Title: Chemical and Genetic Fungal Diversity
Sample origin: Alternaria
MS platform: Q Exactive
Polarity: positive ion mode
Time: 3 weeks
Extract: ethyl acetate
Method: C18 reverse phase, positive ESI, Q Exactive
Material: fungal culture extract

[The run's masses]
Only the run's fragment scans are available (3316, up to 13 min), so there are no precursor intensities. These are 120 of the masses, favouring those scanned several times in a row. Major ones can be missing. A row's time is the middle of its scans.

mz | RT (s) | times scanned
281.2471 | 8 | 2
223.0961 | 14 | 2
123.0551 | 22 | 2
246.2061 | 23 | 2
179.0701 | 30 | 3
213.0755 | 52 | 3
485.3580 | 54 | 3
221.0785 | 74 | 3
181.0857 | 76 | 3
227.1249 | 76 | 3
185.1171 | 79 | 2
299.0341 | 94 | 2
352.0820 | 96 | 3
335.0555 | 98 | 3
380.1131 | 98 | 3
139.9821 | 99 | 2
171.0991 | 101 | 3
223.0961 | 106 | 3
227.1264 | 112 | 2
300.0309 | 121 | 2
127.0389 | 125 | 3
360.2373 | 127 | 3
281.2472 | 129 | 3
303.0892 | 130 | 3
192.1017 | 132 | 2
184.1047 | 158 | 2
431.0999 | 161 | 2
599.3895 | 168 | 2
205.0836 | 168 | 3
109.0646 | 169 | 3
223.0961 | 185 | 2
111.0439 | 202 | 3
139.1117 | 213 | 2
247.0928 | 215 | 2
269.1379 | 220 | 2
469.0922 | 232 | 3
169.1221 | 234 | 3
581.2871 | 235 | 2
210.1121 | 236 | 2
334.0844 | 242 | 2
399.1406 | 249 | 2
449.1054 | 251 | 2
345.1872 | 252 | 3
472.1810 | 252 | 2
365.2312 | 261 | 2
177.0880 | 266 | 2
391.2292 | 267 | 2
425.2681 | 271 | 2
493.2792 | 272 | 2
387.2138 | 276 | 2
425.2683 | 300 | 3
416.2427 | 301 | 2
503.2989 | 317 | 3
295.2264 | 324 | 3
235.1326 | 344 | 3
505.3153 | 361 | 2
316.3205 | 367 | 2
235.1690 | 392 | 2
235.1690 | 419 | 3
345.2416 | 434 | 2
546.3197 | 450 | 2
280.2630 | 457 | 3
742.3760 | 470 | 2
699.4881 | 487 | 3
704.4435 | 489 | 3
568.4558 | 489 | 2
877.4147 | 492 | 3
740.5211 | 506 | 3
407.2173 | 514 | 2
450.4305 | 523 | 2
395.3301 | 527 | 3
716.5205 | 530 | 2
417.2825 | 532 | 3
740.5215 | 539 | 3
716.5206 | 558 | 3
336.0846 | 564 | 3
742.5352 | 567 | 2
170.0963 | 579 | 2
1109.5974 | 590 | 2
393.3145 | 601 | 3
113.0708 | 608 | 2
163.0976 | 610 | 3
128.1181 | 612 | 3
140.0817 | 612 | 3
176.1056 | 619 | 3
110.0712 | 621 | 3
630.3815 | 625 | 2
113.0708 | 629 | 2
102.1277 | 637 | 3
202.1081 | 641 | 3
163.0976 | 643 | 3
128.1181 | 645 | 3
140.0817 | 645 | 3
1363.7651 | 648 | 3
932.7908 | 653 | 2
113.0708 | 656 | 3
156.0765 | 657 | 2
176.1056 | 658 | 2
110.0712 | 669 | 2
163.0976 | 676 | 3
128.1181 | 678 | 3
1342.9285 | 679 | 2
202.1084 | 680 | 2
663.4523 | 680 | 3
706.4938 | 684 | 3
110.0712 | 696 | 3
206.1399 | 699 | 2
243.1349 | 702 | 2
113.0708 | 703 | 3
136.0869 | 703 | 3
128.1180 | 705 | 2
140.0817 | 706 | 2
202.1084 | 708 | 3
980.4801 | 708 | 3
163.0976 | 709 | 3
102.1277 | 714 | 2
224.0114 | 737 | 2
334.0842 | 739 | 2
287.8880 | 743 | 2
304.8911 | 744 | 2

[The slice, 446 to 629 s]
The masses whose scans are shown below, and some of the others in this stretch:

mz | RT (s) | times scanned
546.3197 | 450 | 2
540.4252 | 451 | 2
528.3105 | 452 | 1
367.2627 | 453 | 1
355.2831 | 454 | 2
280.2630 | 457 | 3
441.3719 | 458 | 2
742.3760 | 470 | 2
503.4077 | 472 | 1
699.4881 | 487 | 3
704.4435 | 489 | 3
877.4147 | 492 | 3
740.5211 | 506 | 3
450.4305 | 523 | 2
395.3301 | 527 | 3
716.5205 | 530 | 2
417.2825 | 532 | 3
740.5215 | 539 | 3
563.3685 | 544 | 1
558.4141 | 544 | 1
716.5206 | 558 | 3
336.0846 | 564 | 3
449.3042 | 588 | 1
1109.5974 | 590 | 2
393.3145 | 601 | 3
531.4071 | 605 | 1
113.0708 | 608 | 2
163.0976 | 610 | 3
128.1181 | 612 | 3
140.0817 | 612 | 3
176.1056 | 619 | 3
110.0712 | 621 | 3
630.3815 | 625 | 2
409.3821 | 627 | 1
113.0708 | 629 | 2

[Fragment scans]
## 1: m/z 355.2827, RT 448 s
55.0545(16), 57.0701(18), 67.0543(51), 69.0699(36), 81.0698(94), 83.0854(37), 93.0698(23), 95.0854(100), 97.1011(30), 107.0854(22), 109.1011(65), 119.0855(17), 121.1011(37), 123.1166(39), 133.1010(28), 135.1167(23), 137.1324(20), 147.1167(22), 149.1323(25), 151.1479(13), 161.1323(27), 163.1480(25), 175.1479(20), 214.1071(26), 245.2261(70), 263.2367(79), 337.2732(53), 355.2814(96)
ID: Fragments: 95.0854 C7H11+, 81.0698 C6H9+. [M+H]+ of C21H38O4. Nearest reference: MG 18:2; the fit is partial.

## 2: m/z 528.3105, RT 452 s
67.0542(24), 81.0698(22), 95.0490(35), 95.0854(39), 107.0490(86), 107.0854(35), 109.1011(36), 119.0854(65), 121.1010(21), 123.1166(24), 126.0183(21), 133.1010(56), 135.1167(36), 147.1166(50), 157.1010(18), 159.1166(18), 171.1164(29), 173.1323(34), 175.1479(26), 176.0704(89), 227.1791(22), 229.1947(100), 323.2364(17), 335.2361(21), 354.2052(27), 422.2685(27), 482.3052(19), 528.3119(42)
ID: Fragments: 229.1947 C17H25+, 176.0704 C10H10NO2+, 119.0854 C9H11+, 107.0490 C7H7O+. Ion formula probably C34H42NO4+.

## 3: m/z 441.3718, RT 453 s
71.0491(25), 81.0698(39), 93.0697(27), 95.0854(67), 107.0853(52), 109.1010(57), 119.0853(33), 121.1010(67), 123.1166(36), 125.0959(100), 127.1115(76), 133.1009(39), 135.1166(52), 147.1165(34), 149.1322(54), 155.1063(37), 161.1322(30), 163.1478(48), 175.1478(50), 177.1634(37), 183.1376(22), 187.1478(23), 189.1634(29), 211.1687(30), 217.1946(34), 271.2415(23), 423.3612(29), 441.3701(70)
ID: Peaks explained: 149.1322 C11H17+, 127.1115 C8H15O+, 125.0959 C8H13O+, 121.1010 C9H13+, 109.1010 C8H13+, 95.0854 C7H11+. Ion formula C30H49O2+; adduct and structure open.

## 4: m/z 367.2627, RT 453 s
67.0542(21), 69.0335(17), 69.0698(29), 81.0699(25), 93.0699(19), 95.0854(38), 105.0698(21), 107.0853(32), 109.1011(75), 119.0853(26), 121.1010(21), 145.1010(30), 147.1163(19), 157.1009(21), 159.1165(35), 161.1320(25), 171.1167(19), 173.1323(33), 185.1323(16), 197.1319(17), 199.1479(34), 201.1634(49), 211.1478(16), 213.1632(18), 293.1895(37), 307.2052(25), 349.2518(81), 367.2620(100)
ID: Assigned product ions: 349.2518 C25H33O+, 201.1634 C15H21+, 109.1011 C8H13+. Ion formula C25H35O2+; adduct and structure open. Class: Prenol lipids.

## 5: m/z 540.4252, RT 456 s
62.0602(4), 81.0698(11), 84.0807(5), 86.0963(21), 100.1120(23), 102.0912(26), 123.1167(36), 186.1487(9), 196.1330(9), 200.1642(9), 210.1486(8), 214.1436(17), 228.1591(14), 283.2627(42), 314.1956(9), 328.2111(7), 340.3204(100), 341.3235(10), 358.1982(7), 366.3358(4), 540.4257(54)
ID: Peaks explained: 340.3204 C21H42NO2+, 283.2627 C18H35O2+, 123.1167 C9H15+, 102.0912 C5H12NO+, 100.1120 C6H14N+, 86.0963 C5H12N+. C31H58NO6+; most likely C31H57NO6 as [M+H]+. No structure assigned. Class: Fatty Acyls.
Candidates for C31H57NO6 [M+H]+, with the chance of each: 0.23 CCCCCCCCCCCCCCCC(=O)OCCN1C(C)(C)CC(OC(=O)CCC(=O)O)CC1(C)C (in silico); 0.77 none of these

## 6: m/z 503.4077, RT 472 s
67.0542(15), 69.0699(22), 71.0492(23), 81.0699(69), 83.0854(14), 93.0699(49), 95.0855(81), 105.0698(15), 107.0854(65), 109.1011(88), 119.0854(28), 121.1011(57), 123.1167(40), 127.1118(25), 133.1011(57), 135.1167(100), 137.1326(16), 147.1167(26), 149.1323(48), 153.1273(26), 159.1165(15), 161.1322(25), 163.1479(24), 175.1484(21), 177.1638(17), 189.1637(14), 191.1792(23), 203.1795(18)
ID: Assigned ions: 135.1167 C10H15+, 109.1011 C8H13+, 95.0855 C7H11+, 81.0699 C6H9+. Ion formula C32H55O4+; adduct and structure open. Class: Prenol lipids.

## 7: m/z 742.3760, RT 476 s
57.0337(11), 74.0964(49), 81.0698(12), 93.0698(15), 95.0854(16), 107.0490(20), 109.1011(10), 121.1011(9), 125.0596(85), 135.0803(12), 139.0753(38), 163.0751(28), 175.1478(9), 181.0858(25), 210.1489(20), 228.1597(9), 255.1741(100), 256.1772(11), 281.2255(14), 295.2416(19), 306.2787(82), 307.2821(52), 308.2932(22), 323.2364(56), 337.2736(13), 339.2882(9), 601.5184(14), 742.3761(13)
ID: Fragments with one fitting formula: 139.0753 C8H11O2+, 125.0596 C7H9O2+, 107.0490 C7H7O+, 95.0854 C7H11+, 74.0964 C4H12N+. No formula scored well. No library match.

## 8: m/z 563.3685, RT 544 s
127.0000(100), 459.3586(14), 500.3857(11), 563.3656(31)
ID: Ion formula C34H52NaO5+; adduct and structure open. This ion alone may not settle the call.

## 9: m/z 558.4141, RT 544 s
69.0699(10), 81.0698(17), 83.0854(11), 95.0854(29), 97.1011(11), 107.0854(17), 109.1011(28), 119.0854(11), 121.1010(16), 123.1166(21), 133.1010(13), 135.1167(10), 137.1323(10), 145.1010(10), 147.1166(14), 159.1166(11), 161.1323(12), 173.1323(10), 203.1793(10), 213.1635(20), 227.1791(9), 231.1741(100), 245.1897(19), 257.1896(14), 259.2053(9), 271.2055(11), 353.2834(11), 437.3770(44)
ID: Assigned product ions: 437.3770 C31H49O+, 231.1741 C16H23O+, 213.1635 C16H21+, 123.1166 C9H15+, 109.1011 C8H13+, 95.0854 C7H11+. Ion formula C34H56NO5+; adduct and structure open.

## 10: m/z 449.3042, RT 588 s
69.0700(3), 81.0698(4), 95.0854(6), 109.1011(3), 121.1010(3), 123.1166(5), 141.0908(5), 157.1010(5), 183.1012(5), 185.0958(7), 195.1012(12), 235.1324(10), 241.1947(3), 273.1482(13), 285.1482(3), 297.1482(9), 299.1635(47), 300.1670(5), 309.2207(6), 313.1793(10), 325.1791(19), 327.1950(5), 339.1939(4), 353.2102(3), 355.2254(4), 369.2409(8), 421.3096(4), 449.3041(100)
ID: Fragment formulas: 325.1791 C21H25O3+, 299.1635 C19H23O3+. Ion formula probably C30H41O3+.

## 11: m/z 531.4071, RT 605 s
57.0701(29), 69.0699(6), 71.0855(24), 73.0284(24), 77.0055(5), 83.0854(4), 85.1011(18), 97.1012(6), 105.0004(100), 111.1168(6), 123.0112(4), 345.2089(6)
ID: Assigned ions: 105.0004 C3H5O2S+, 71.0855 C5H11+, 57.0701 C4H9+. Ion formula C30H59O5S+; adduct and structure open.

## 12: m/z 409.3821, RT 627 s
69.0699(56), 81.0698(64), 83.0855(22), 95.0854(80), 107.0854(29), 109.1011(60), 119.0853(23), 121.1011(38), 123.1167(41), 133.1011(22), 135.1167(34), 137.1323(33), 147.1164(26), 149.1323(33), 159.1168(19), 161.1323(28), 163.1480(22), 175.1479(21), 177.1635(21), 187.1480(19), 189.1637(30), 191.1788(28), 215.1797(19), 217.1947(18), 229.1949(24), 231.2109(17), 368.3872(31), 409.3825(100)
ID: Assigned ions: 109.1011 C8H13+, 95.0854 C7H11+, 81.0698 C6H9+, 69.0699 C5H9+. Ion formula C30H49+; adduct and structure open.

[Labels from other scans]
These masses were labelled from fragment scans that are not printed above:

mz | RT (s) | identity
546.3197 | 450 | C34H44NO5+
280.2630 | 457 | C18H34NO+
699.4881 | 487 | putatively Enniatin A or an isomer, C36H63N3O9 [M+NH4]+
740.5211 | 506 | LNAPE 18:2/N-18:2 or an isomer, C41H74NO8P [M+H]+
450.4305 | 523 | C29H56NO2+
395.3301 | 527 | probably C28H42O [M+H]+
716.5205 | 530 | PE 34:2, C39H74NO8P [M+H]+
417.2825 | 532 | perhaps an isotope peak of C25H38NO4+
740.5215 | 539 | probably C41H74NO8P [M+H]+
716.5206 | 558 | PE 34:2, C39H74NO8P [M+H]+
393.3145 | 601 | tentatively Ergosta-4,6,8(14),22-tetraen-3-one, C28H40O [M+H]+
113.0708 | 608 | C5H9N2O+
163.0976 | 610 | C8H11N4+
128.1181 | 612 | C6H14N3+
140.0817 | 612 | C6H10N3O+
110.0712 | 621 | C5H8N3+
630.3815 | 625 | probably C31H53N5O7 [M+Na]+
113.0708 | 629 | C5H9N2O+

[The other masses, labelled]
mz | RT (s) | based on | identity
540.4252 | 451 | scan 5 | probably C31H57NO6 [M+H]+
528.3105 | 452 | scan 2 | tentatively C34H42NO4+
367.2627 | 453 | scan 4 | C25H35O2+
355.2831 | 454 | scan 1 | tentatively MG 18:2 or an isomer, C21H38O4 [M+H]+
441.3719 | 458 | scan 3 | C30H49O2+
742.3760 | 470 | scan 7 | unknown
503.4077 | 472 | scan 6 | C32H55O4+
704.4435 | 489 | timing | probably [M+Na]+ of the molecule that gives 699.4881 (putatively Enniatin A or an isomer)
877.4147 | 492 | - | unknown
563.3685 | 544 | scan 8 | probably C34H52NaO5+
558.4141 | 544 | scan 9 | C34H56NO5+
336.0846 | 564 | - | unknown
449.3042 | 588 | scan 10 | tentatively C30H41O3+
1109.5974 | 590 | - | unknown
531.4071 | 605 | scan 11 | C30H59O5S+
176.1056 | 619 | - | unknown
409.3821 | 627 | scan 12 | C30H49+

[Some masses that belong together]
- At 487 s, 2 masses probably come from one molecule, putatively Enniatin A or an isomer (C36H63N3O9): 699.4881 [M+NH4]+ and 704.4435 [M+Na]+.